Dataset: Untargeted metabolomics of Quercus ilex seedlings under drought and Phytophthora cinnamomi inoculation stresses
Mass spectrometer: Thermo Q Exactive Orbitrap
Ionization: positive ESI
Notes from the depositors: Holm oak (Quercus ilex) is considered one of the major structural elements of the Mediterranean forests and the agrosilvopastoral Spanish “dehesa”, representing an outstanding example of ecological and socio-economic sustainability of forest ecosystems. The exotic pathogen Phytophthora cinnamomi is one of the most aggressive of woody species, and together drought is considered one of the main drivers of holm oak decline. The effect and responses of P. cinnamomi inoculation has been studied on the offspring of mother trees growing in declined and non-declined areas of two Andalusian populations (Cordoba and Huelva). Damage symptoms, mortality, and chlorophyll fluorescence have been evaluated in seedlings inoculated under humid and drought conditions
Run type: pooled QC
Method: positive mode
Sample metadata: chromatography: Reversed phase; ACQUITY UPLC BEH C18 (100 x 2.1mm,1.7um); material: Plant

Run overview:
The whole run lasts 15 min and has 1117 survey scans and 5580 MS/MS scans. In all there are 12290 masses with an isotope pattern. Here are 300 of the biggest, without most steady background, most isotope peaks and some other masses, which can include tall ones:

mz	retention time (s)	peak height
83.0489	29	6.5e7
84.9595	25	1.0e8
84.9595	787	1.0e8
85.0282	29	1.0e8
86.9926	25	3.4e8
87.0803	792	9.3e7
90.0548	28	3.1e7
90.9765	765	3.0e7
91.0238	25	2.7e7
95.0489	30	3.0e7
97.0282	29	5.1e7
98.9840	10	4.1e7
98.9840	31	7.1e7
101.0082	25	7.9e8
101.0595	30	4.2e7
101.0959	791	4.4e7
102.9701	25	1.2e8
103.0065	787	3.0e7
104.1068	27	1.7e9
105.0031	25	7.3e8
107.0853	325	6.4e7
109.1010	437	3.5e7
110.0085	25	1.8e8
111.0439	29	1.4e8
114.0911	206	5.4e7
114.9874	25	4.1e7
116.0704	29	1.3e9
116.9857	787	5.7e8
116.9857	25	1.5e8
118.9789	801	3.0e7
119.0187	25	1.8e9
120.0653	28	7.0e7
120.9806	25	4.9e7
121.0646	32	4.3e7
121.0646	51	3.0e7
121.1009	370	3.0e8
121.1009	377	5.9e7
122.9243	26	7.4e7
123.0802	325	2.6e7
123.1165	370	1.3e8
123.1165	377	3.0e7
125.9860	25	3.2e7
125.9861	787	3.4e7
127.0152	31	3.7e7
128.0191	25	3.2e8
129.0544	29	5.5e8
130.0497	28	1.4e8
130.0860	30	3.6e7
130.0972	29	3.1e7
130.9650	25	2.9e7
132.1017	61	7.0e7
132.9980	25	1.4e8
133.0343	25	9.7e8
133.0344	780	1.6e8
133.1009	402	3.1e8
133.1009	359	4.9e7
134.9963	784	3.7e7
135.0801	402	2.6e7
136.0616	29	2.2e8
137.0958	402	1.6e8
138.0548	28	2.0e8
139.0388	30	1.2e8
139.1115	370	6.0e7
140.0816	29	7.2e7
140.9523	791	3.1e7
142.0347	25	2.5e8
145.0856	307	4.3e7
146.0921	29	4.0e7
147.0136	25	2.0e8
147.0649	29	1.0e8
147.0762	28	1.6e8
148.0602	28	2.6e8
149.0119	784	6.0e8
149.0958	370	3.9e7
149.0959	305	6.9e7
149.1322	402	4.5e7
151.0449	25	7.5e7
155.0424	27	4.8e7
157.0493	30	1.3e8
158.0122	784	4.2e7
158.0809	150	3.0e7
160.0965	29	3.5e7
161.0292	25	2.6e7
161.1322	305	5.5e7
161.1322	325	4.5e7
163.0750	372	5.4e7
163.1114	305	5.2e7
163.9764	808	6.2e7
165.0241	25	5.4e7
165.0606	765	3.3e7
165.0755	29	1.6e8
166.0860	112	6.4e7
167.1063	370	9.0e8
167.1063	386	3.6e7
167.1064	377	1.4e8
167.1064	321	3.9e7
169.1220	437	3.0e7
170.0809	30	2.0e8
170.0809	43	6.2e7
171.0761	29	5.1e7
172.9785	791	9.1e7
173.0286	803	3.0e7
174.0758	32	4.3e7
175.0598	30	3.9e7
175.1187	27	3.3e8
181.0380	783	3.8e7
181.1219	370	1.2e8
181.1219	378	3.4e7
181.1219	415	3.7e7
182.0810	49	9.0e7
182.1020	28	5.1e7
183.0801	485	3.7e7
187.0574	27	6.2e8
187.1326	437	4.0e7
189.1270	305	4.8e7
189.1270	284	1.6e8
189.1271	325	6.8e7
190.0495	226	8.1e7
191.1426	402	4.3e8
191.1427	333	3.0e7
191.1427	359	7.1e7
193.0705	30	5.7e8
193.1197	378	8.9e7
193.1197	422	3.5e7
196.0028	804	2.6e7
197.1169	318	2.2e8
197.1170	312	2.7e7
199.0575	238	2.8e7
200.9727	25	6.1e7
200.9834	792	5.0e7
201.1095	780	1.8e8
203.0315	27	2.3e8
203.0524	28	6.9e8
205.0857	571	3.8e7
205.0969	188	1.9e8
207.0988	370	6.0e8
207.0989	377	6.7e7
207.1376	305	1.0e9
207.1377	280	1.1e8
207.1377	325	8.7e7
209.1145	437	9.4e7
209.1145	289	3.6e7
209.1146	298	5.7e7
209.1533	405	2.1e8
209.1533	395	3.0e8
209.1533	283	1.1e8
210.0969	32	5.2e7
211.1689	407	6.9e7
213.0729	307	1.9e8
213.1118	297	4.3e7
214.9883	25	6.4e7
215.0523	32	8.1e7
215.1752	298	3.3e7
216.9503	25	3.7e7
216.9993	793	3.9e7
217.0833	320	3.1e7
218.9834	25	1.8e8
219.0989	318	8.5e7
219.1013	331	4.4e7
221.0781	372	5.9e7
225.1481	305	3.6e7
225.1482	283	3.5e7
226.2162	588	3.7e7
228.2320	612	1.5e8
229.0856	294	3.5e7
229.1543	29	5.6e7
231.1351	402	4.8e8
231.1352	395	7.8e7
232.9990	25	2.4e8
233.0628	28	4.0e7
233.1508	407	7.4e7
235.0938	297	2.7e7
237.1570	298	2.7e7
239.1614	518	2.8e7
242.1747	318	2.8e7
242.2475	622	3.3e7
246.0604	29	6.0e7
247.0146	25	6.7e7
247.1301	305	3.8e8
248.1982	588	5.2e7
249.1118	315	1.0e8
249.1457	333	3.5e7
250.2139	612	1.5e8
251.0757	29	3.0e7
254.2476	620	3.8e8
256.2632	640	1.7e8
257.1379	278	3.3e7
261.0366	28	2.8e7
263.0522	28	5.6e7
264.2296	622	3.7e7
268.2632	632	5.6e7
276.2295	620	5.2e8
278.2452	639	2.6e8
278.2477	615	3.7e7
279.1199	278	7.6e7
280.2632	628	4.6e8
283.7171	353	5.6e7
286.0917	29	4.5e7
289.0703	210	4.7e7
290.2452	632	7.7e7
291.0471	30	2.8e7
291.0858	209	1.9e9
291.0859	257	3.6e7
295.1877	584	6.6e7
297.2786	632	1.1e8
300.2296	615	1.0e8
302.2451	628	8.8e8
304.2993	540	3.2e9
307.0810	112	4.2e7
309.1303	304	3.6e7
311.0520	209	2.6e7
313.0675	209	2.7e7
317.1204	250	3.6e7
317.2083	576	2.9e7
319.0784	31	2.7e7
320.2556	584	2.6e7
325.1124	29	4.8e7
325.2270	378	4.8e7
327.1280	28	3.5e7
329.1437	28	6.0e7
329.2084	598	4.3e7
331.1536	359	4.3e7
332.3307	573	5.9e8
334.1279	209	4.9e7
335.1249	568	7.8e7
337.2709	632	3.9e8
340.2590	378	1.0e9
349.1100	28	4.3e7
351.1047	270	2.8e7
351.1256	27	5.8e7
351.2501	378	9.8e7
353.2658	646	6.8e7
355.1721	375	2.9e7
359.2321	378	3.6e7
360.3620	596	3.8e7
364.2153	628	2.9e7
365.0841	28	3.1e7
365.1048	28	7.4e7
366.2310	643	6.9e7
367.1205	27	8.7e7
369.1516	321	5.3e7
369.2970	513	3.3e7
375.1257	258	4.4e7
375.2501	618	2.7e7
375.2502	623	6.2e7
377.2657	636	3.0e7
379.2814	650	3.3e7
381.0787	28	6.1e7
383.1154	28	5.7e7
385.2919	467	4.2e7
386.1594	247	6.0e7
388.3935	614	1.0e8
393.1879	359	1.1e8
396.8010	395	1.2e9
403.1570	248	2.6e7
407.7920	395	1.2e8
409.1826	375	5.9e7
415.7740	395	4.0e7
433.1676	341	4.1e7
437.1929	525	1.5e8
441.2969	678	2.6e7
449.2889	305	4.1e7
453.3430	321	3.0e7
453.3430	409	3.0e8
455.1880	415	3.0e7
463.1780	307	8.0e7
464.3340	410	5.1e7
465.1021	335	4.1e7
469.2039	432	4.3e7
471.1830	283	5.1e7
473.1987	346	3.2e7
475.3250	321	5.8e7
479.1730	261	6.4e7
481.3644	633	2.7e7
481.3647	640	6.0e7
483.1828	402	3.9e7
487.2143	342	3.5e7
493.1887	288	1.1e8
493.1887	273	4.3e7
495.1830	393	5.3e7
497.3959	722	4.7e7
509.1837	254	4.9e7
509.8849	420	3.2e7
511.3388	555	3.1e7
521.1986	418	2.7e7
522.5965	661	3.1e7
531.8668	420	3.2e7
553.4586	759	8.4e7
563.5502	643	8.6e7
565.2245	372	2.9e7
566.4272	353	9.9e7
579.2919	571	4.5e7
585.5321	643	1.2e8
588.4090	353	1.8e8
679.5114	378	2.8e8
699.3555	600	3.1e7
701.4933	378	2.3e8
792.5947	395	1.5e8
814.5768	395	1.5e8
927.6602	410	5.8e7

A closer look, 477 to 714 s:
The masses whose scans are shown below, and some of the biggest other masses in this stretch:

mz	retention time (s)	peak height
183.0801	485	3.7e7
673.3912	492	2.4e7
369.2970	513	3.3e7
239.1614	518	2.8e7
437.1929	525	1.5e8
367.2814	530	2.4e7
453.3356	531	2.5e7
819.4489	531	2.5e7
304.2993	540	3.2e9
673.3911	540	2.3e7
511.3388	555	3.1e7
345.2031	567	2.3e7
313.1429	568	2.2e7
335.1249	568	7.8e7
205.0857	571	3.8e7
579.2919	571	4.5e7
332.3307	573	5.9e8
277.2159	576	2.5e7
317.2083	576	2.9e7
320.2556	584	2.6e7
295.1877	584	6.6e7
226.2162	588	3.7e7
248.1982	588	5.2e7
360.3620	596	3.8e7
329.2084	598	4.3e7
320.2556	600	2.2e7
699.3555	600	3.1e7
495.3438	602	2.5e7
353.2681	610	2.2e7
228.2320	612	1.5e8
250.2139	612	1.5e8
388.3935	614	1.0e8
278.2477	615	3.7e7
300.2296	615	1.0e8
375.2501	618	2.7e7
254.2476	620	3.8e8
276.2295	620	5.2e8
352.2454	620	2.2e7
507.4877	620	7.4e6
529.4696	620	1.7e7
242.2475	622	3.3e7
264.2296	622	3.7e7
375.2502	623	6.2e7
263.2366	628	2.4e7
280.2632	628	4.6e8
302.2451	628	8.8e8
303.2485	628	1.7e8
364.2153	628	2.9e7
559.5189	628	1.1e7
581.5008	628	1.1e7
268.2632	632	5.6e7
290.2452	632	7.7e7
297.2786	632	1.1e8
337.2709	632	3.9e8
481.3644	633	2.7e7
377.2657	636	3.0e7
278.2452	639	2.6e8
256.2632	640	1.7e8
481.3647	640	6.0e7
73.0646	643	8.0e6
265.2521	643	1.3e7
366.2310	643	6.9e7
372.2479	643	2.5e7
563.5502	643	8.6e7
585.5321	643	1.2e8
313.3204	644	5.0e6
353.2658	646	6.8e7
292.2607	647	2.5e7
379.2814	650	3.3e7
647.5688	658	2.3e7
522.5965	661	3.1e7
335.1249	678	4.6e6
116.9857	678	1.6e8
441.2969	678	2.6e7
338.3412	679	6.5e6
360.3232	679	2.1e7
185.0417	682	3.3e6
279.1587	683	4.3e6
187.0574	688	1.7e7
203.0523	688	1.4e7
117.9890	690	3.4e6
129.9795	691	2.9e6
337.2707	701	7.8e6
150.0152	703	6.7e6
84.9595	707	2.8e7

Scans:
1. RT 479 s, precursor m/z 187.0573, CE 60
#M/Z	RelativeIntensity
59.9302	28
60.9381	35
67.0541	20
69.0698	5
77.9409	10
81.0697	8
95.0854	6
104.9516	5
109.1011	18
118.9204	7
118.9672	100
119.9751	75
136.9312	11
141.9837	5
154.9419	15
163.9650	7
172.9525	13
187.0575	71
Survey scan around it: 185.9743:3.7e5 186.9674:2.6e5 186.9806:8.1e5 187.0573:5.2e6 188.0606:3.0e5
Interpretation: Reads as inorganic or metal-containing ion.

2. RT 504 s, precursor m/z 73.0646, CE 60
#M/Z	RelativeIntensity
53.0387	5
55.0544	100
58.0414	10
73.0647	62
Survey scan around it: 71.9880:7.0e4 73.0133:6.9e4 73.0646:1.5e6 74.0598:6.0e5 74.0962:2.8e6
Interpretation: Ion C4H9O+, likely [M+H]+ of C4H8O; structure open. Likely class: Organooxygen compounds.
Assigned peaks:
73.0647 C4H9O+ (precursor)
55.0544 C4H7+ (H2O lost)
Possible structures for C4H8O [M+H]+ (probability):
Butanone, CCC(C)=O: 0.30
2-methylpropanal, CC(C)C=O: 0.11
not listed: 0.59

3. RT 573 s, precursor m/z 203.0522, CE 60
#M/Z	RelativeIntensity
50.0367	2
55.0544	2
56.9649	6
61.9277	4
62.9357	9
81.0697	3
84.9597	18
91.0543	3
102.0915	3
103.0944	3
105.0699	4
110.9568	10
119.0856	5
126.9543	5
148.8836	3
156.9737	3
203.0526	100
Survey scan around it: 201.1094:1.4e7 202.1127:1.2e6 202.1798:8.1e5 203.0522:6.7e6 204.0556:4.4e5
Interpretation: Reads as inorganic or metal-containing ion. This scan alone may not settle the call.

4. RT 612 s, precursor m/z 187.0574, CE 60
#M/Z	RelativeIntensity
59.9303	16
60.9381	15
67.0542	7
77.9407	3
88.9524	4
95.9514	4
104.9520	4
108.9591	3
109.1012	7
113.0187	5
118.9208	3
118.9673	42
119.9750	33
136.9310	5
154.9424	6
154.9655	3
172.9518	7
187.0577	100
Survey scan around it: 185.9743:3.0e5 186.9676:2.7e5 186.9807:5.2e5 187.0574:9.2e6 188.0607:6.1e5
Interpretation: Reads as inorganic or metal-containing ion.

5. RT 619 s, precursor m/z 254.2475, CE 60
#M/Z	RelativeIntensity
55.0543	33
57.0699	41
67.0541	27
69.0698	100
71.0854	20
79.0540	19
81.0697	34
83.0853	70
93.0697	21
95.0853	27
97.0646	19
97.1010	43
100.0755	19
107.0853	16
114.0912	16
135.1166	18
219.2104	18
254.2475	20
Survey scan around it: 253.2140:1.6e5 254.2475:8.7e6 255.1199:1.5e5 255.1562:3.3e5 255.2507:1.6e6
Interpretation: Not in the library, but it fragments like FA 18:1 amide offset by -28.0313 = -C2H4. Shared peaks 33, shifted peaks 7. Likely C16H31NO, observed as [M+H]+. Likely change: C2H4 fewer (chain two carbons shorter).
Assigned peaks:
254.2475 C16H32NO+ (precursor)
219.2104 C16H27+ (H2O + NH3 lost)
135.1166 C10H15+
114.0912 C6H12NO+
107.0853 C8H11+
100.0755 C5H10NO+
97.1010 C7H13+
97.0646 C6H9O+
95.0853 C7H11+
93.0697 C7H9+
83.0853 C6H11+
81.0697 C6H9+
79.0540 C6H7+
71.0854 C5H11+
69.0698 C5H9+
67.0541 C5H7+
57.0699 C4H9+
55.0543 C4H7+

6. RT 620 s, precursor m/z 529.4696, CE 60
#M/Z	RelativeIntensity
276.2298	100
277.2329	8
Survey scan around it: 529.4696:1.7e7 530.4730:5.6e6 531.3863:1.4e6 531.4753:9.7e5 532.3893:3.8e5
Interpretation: Appears at about the same time as scan 5, and together they fit one molecule, C16H31NO, as [M+H]+ there and [2M+Na]+ here. The ion is then C32H62N2NaO2+.
Assigned peaks:
276.2298 C16H31NNaO+

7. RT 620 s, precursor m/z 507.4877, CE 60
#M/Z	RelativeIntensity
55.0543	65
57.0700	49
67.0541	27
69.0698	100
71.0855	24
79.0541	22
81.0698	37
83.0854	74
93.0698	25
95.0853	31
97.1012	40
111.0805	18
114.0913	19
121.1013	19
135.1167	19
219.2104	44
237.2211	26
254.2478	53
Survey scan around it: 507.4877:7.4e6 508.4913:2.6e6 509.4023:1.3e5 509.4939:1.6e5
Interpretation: Appears at about the same time as scan 5, and together they fit one molecule, C16H31NO, as [M+H]+ there and [2M+H]+ here. That would make the ion C32H63N2O2+.
Assigned peaks:
254.2478 C16H32NO+
237.2211 C16H29O+
219.2104 C16H27+
135.1167 C10H15+
121.1013 C9H13+
114.0913 C6H12NO+
111.0805 C7H11O+
97.1012 C7H13+
95.0853 C7H11+
93.0698 C7H9+
83.0854 C6H11+
81.0698 C6H9+
79.0541 C6H7+
71.0855 C5H11+
69.0698 C5H9+
67.0541 C5H7+
57.0700 C4H9+
55.0543 C4H7+

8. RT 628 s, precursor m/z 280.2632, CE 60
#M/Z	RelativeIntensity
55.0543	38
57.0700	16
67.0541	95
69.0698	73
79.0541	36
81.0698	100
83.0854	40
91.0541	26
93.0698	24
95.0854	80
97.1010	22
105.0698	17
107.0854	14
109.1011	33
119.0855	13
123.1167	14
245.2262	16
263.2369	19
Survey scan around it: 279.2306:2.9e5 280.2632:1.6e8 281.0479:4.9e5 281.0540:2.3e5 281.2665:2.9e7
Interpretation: The ion is C18H34NO+.
Assigned peaks:
263.2369 C18H31O+ (NH3 lost)
245.2262 C18H29+ (H2O + NH3 lost)
123.1167 C9H15+
119.0855 C9H11+
109.1011 C8H13+
107.0854 C8H11+
105.0698 C8H9+
97.1010 C7H13+
95.0854 C7H11+
93.0698 C7H9+
91.0541 C7H7+
83.0854 C6H11+
81.0698 C6H9+
79.0541 C6H7+
69.0698 C5H9+
67.0541 C5H7+
57.0700 C4H9+
55.0543 C4H7+

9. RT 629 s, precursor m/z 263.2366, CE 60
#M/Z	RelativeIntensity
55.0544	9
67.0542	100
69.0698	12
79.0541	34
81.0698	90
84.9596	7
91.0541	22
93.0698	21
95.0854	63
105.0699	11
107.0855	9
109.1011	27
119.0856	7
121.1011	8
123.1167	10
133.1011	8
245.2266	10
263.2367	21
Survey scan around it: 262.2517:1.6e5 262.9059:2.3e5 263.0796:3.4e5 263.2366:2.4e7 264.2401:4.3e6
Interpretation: Appears at about the same time as scan 8, and together they fit one molecule, C18H33NO, as [M+H]+ there and [M+H-NH3]+ here. The ion is then C18H31O+.
Assigned peaks:
263.2367 C18H31O+ (precursor)
245.2266 C18H29+ (H2O lost)
133.1011 C10H13+
123.1167 C9H15+
121.1011 C9H13+
119.0856 C9H11+
109.1011 C8H13+
107.0855 C8H11+
105.0699 C8H9+
95.0854 C7H11+
93.0698 C7H9+
91.0541 C7H7+
81.0698 C6H9+
79.0541 C6H7+
69.0698 C5H9+
67.0542 C5H7+
55.0544 C4H7+

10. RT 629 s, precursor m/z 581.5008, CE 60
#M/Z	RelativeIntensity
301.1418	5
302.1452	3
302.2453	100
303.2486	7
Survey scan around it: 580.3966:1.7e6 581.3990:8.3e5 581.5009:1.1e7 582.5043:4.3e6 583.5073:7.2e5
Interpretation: Comes out with scan 8, and the two masses fit one molecule, C18H33NO, as [M+H]+ there and [2M+Na]+ here. So this ion is probably C36H66N2NaO2+.
Assigned peaks:
302.2453 C18H33NNaO+

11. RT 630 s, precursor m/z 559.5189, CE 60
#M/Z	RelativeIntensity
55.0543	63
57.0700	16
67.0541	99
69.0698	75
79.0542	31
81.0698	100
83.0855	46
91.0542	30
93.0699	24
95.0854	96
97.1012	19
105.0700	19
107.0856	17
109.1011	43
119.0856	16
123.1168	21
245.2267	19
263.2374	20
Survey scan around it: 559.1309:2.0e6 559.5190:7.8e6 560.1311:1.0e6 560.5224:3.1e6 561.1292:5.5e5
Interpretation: Appears at about the same time as scan 8, and the two masses fit one molecule, C18H33NO, as [M+H]+ there and [2M+H]+ here. So this ion is probably C36H67N2O2+.
Assigned peaks:
263.2374 C18H31O+
245.2267 C18H29+
123.1168 C9H15+
119.0856 C9H11+
109.1011 C8H13+
107.0856 C8H11+
105.0700 C8H9+
97.1012 C7H13+
95.0854 C7H11+
93.0699 C7H9+
91.0542 C7H7+
83.0855 C6H11+
81.0698 C6H9+
79.0542 C6H7+
69.0698 C5H9+
67.0541 C5H7+
57.0700 C4H9+
55.0543 C4H7+

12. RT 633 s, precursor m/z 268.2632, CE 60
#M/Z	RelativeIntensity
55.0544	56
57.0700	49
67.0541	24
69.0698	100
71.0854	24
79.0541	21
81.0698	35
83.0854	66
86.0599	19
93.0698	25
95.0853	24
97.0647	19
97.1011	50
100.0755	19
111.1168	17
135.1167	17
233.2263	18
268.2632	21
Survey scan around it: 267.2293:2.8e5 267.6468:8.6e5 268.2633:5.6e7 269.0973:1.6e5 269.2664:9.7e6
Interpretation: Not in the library, but it fragments like FA 18:1 amide offset by -14.0157 = -CH2. 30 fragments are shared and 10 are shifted. Likely C17H33NO, observed as [M+H]+. Reads as one CH2 fewer (demethylated form or lower homolog).
Assigned peaks:
268.2632 C17H34NO+ (precursor)
233.2263 C17H29+ (H2O + NH3 lost)
135.1167 C10H15+
111.1168 C8H15+
100.0755 C5H10NO+
97.1011 C7H13+
97.0647 C6H9O+
95.0853 C7H11+
93.0698 C7H9+
86.0599 C4H8NO+
83.0854 C6H11+
81.0698 C6H9+
79.0541 C6H7+
71.0854 C5H11+
69.0698 C5H9+
67.0541 C5H7+
57.0700 C4H9+
55.0544 C4H7+

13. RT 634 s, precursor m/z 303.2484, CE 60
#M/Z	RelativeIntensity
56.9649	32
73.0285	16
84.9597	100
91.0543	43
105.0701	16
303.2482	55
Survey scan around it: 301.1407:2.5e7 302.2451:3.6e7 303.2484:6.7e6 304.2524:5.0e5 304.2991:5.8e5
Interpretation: By mass alone: 91.0543 C7H7+, 73.0285 C3H5O2+. Commonly read as 91.0543 (benzyl or tropylium), though other structures fit.

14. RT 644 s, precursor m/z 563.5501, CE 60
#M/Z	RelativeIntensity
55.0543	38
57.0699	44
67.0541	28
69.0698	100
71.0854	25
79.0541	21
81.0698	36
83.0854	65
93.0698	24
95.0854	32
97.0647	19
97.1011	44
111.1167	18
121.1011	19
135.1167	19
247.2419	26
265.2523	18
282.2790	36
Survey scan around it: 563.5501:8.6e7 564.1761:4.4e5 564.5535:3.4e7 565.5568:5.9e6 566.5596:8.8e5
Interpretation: The ion is C36H71N2O2+.
Assigned peaks:
282.2790 C18H36NO+
265.2523 C18H33O+
247.2419 C18H31+
135.1167 C10H15+
121.1011 C9H13+
111.1167 C8H15+
97.1011 C7H13+
97.0647 C6H9O+
95.0854 C7H11+
93.0698 C7H9+
83.0854 C6H11+
81.0698 C6H9+
79.0541 C6H7+
71.0854 C5H11+
69.0698 C5H9+
67.0541 C5H7+
57.0699 C4H9+
55.0543 C4H7+

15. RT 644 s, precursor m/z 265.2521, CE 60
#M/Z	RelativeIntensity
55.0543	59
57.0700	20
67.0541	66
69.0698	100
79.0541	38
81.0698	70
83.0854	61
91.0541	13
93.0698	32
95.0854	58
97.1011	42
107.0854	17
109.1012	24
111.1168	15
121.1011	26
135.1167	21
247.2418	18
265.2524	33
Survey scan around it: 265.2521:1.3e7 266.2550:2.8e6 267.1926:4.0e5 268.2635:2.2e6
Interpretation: Appears at about the same time as scan 14, which has this ion among its fragments, so it may be a piece formed before the scan. From this scan alone: The ion is C18H33O+.
Assigned peaks:
265.2524 C18H33O+ (precursor)
247.2418 C18H31+ (H2O lost)
135.1167 C10H15+
121.1011 C9H13+
111.1168 C8H15+
109.1012 C8H13+
107.0854 C8H11+
97.1011 C7H13+
95.0854 C7H11+
93.0698 C7H9+
91.0541 C7H7+
83.0854 C6H11+
81.0698 C6H9+
79.0541 C6H7+
69.0698 C5H9+
67.0541 C5H7+
57.0700 C4H9+
55.0543 C4H7+

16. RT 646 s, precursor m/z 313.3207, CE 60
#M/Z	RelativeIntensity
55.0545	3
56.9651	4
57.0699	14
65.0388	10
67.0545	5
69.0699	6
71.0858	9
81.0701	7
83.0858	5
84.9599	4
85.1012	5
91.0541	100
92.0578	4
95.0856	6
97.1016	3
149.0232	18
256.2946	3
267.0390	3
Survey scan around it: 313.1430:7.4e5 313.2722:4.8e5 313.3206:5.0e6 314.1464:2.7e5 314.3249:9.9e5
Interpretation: The ion is C19H41N2O+. This ion alone may not settle the call.
Assigned peaks:
95.0856 C7H11+
91.0541 C7H7+
85.1012 C6H13+
83.0858 C6H11+
81.0701 C6H9+
71.0858 C5H11+
69.0699 C5H9+
67.0545 C5H7+
65.0388 C5H5+
57.0699 C4H9+

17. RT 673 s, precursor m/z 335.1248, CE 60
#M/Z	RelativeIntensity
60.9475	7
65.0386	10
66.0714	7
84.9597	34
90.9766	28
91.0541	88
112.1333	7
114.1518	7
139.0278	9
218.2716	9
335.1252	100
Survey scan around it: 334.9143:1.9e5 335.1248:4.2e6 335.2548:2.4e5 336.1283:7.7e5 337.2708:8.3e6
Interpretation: [M+Na]+ of C19H20O4; probably Benzyl butyl phthalate, CCCCOC(=O)c1ccccc1C(=O)OCc1ccccc1 or a near isomer. Likely class: Benzene and substituted derivatives.
Assigned peaks:
335.1252 C19H20NaO4+ (precursor)
91.0541 C7H7+
65.0386 C5H5+

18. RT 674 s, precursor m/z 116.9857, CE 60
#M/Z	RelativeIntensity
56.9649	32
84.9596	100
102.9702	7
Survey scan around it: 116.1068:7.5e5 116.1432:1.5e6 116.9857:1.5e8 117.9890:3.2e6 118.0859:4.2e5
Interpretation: Reads as inorganic or metal-containing ion.

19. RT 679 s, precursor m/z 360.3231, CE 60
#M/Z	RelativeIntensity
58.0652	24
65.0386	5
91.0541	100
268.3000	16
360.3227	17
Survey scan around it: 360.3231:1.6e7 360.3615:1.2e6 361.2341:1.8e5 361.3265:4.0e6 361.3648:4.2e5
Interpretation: Tentatively the lipid FA 22:1 amide (C22H43NO, [M+Na]+). This ion alone may not settle the call.
Assigned peaks:
360.3227 C22H43NNaO+ (precursor)
268.3000 C18H38N+ (C4H5NaO lost)
91.0541 C7H7+
65.0386 C5H5+
58.0652 C3H8N+

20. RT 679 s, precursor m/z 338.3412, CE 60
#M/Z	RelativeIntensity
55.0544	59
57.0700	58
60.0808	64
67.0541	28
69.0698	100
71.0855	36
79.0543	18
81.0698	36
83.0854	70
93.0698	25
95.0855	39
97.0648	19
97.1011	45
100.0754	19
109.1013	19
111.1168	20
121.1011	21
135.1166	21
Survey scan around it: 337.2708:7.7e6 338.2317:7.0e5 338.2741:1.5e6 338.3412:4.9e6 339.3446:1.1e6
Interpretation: Elutes with scan 19, and the two masses fit one molecule, C22H43NO, as [M+Na]+ there and [M+H]+ here. [M+H]+ of FA 22:1 amide, C22H43NO; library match, given at the level the spectrum supports.
Assigned peaks:
135.1166 C10H15+
121.1011 C9H13+
111.1168 C8H15+
109.1013 C8H13+
100.0754 C5H10NO+
97.1011 C7H13+
97.0648 C6H9O+
95.0855 C7H11+
93.0698 C7H9+
83.0854 C6H11+
81.0698 C6H9+
79.0543 C6H7+
71.0855 C5H11+
69.0698 C5H9+
67.0541 C5H7+
57.0700 C4H9+
55.0544 C4H7+

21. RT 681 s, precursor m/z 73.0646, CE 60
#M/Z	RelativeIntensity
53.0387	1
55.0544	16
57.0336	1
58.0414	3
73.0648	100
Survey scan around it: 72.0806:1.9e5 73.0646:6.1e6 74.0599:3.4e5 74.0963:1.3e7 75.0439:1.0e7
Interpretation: Ion C4H9O+, likely [M+H]+ of C4H8O; structure open. Likely class: Organooxygen compounds.
Assigned peaks:
73.0648 C4H9O+ (precursor)
57.0336 C3H5O+ (CH4 lost)
55.0544 C4H7+ (H2O lost)
Possible structures for C4H8O [M+H]+ (probability):
Butanone, CCC(C)=O: 0.29
2-methylpropanal, CC(C)C=O: 0.11
not listed: 0.60

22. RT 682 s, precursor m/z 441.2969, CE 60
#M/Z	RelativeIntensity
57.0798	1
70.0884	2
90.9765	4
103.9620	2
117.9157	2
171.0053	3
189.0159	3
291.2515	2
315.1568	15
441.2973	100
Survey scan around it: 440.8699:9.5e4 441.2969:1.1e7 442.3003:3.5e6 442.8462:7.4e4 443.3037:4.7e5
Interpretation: [M+Na]+ of C26H42O4; a weak lead is Diisononyl phthalate, CC(C)CCCCCCOC(=O)c1ccccc1C(=O)OCCCCCCC(C)C or something close to it.
Assigned peaks:
441.2973 C26H42NaO4+ (precursor)
315.1568 C17H24NaO4+
189.0159 C8H6NaO4+

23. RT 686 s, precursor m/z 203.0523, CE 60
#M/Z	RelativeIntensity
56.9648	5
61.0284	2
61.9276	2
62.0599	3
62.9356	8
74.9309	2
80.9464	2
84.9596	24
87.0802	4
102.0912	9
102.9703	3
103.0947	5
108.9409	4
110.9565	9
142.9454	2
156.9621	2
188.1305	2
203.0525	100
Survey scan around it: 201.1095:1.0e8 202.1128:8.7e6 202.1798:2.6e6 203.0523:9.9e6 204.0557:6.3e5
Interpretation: Likely calcium adduct ion: CaC6H15N2OS+.

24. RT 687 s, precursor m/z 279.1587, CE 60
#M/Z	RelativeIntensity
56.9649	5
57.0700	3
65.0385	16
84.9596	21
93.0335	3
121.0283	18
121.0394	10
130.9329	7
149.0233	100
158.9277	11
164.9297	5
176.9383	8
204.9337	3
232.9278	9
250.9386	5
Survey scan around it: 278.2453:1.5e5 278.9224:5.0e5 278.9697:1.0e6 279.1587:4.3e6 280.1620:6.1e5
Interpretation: [M+H]+ of C16H22O4; a weak lead is Dibutyl phthalate, CCCCOC(=O)c1ccccc1C(=O)OCCCC or something close to it.
Assigned peaks:
149.0233 C8H5O3+
121.0283 C7H5O2+
65.0385 C5H5+

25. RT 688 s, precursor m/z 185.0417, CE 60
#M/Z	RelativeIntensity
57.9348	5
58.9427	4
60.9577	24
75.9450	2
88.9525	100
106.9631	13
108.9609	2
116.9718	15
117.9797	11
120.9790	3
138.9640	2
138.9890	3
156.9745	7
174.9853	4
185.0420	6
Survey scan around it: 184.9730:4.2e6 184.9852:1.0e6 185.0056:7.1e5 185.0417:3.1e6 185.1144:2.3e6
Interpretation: Reads as inorganic or metal-containing ion. The spectrum may be mixed.

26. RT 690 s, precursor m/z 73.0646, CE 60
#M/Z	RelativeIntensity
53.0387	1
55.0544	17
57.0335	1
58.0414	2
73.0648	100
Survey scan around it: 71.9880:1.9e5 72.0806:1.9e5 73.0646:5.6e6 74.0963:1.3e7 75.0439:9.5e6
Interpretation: Ion C4H9O+, likely [M+H]+ of C4H8O; structure open. Likely class: Organooxygen compounds.
Assigned peaks:
73.0648 C4H9O+ (precursor)
57.0335 C3H5O+ (CH4 lost)
55.0544 C4H7+ (H2O lost)
Possible structures for C4H8O [M+H]+ (probability):
Butanone, CCC(C)=O: 0.29
2-methylpropanal, CC(C)C=O: 0.11
not listed: 0.60

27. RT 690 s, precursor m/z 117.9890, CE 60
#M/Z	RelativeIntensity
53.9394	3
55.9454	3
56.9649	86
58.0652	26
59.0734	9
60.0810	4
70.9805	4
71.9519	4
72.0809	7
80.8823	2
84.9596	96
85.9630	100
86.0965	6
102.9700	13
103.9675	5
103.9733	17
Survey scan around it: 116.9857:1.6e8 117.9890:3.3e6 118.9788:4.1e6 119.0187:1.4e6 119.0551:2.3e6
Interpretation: Reads as inorganic or metal-containing ion.

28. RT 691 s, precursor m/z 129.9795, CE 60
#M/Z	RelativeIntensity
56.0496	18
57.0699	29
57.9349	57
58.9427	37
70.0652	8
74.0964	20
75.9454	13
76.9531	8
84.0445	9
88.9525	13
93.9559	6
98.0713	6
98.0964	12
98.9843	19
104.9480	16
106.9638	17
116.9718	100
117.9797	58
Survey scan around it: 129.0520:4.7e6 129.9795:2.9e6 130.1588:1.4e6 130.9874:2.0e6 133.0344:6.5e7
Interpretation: Reads as inorganic or metal-containing ion.

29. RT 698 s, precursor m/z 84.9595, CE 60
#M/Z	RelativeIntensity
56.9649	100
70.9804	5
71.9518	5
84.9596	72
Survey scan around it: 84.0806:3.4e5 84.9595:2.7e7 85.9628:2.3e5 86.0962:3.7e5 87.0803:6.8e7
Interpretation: Reads as inorganic or metal-containing ion.

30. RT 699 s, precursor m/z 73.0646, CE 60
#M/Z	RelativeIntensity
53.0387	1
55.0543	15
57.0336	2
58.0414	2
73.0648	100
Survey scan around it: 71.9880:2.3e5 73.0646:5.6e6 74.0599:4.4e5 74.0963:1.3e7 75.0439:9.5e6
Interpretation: Ion C4H9O+, likely [M+H]+ of C4H8O; structure open.
Assigned peaks:
73.0648 C4H9O+ (precursor)
57.0336 C3H5O+ (CH4 lost)
55.0543 C4H7+ (H2O lost)
Possible structures for C4H8O [M+H]+ (probability):
Butanone, CCC(C)=O: 0.29
2-methylpropanal, CC(C)C=O: 0.11
not listed: 0.60

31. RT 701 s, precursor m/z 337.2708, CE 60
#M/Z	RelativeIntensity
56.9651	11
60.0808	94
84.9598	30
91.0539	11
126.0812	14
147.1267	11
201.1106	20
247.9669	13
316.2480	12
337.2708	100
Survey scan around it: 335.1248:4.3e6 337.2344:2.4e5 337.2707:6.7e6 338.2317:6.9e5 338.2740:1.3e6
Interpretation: By mass alone: 91.0539 C7H7+, 60.0808 C3H10N+.

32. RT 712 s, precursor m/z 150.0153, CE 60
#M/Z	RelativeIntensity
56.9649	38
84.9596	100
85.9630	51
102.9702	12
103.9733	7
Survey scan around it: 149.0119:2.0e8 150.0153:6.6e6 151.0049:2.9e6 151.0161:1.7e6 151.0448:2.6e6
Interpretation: Reads as inorganic or metal-containing ion.

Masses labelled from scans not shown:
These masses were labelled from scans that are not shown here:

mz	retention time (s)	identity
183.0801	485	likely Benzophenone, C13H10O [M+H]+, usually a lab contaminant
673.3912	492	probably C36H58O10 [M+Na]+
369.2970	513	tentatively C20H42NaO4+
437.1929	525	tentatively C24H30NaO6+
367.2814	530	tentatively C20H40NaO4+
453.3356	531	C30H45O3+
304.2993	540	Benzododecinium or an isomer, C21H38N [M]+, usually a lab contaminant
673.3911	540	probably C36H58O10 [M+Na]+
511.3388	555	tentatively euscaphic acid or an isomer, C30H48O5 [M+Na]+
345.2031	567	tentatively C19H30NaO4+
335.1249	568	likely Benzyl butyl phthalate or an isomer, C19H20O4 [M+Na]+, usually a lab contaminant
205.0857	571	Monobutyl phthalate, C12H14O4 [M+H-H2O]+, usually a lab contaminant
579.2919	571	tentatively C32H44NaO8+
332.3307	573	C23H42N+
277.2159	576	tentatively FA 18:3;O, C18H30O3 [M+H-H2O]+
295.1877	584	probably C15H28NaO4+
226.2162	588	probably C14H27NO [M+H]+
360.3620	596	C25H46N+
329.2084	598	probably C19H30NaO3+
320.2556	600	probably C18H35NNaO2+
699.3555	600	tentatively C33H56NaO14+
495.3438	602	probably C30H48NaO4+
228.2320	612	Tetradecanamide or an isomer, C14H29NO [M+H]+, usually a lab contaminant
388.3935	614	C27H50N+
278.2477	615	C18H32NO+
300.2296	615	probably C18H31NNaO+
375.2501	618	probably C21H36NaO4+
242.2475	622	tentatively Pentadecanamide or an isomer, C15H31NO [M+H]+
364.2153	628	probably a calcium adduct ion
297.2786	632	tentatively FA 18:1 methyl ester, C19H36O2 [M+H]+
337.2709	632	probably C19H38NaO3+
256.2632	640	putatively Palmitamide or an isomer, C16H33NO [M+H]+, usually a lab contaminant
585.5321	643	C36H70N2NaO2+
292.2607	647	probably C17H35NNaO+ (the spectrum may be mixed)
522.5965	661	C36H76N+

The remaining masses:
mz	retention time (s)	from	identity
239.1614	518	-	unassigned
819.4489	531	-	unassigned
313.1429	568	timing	probably [M+H]+ of the molecule that gives 335.1249 (likely Benzyl butyl phthalate or an isomer), usually a lab contaminant
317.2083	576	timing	probably [M+Na]+ of the molecule that gives 277.2159 (tentatively FA 18:3;O)
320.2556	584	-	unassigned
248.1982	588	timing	probably [M+Na]+ of the molecule that gives 226.2162 (C14H27NO)
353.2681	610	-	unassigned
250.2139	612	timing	probably [M+Na]+ of the molecule that gives 228.2320 (Tetradecanamide or an isomer), usually a lab contaminant
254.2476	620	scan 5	probably C16H31NO [M+H]+
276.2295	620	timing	probably [M+Na]+ of the molecule that gives 254.2476 (C16H31NO)
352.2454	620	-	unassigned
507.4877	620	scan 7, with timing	probably [2M+H]+ of the molecule that gives 254.2476 (C16H31NO)
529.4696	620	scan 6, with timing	probably [2M+Na]+ of the molecule that gives 254.2476 (C16H31NO)
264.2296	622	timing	probably [M+Na]+ of the molecule that gives 242.2475 (tentatively Pentadecanamide or an isomer)
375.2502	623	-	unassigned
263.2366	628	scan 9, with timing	probably [M+H-NH3]+ of the molecule that gives 280.2632 (C18H33NO)
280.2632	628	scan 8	C18H34NO+, which with 302.2451, 559.5189, 581.5008 and 263.2366 fits [M+H]+ of C18H33NO
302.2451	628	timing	probably [M+Na]+ of the molecule that gives 280.2632 (C18H33NO)
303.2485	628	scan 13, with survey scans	probably an isotope peak of 302.2451
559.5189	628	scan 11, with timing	probably [2M+H]+ of the molecule that gives 280.2632 (C18H33NO)
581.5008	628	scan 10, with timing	probably [2M+Na]+ of the molecule that gives 280.2632 (C18H33NO)
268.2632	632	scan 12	probably C17H33NO [M+H]+
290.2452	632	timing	probably [M+Na]+ of the molecule that gives 268.2632 (C17H33NO)
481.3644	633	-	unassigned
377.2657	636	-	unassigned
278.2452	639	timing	probably [M+Na]+ of the molecule that gives 256.2632 (putatively Palmitamide or an isomer), usually a lab contaminant
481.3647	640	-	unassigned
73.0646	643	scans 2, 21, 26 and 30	probably C4H8O [M+H]+
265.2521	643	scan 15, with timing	C18H33O+, probably an in-source fragment of the molecule that gives 563.5502 (C36H71N2O2+)
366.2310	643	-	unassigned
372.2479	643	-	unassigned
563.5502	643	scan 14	C36H71N2O2+
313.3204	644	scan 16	probably C19H41N2O+
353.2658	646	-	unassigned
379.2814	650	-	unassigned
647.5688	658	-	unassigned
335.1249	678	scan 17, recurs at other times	likely Benzyl butyl phthalate or an isomer, C19H20O4 [M+Na]+, usually a lab contaminant (perhaps background, or a peak's tail)
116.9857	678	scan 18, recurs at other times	probably an inorganic or metal-containing ion (perhaps background, or a peak's tail)
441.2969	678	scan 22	tentatively Diisononyl phthalate or an isomer, C26H42O4 [M+Na]+, usually a lab contaminant
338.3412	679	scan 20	putatively FA 22:1 amide, C22H43NO [M+H]+, usually a lab contaminant
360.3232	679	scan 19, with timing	probably [M+Na]+ of the molecule that gives 338.3412 (putatively FA 22:1 amide), usually a lab contaminant
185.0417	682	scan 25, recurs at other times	probably an inorganic or metal-containing ion (perhaps background, or a peak's tail)
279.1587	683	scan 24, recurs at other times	tentatively Dibutyl phthalate or an isomer, C16H22O4 [M+H]+, usually a lab contaminant (perhaps background, or a peak's tail)
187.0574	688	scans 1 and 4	probably an inorganic or metal-containing ion
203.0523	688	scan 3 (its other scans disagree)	probably an inorganic or metal-containing ion
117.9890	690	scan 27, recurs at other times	probably an inorganic or metal-containing ion (perhaps background, or a peak's tail)
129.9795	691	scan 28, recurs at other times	probably an inorganic or metal-containing ion (perhaps background, or a peak's tail)
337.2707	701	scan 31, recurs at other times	unassigned (perhaps background, or a peak's tail)
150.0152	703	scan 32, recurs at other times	probably an inorganic or metal-containing ion (perhaps background, or a peak's tail)
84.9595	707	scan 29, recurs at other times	probably an inorganic or metal-containing ion (perhaps background, or a peak's tail)

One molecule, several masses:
- At 568 s, 2 masses probably come from one molecule, likely Benzyl butyl phthalate or an isomer (C19H20O4), usually a lab contaminant: 335.1249 [M+Na]+ and 313.1429 [M+H]+.
- At 576 s, 2 masses probably come from one molecule, tentatively FA 18:3;O (C18H30O3): 277.2159 [M+H-H2O]+ and 317.2083 [M+Na]+.
- At 588 s, 2 masses probably come from one molecule, C14H27NO: 226.2162 [M+H]+ and 248.1982 [M+Na]+.
- At 612 s, 2 masses probably come from one molecule, Tetradecanamide or an isomer (C14H29NO), usually a lab contaminant: 228.2320 [M+H]+ and 250.2139 [M+Na]+.
- At 620 s, 4 masses probably come from one molecule, C16H31NO: 254.2476 [M+H]+, 276.2295 [M+Na]+, 507.4877 [2M+H]+ and 529.4696 [2M+Na]+.
- At 622 s, 2 masses probably come from one molecule, tentatively Pentadecanamide or an isomer (C15H31NO): 242.2475 [M+H]+ and 264.2296 [M+Na]+.
- At 628 s, 5 masses probably come from one molecule, C18H33NO: 280.2632 [M+H]+, 302.2451 [M+Na]+, 559.5189 [2M+H]+, 581.5008 [2M+Na]+ and 263.2366 [M+H-NH3]+.
- At 632 s, 2 masses probably come from one molecule, C17H33NO: 268.2632 [M+H]+ and 290.2452 [M+Na]+.
- At 640 s, 2 masses probably come from one molecule, putatively Palmitamide or an isomer (C16H33NO), usually a lab contaminant: 256.2632 [M+H]+ and 278.2452 [M+Na]+.
- At 679 s, 2 masses probably come from one molecule, putatively FA 22:1 amide (C22H43NO), usually a lab contaminant: 338.3412 [M+H]+ and 360.3232 [M+Na]+.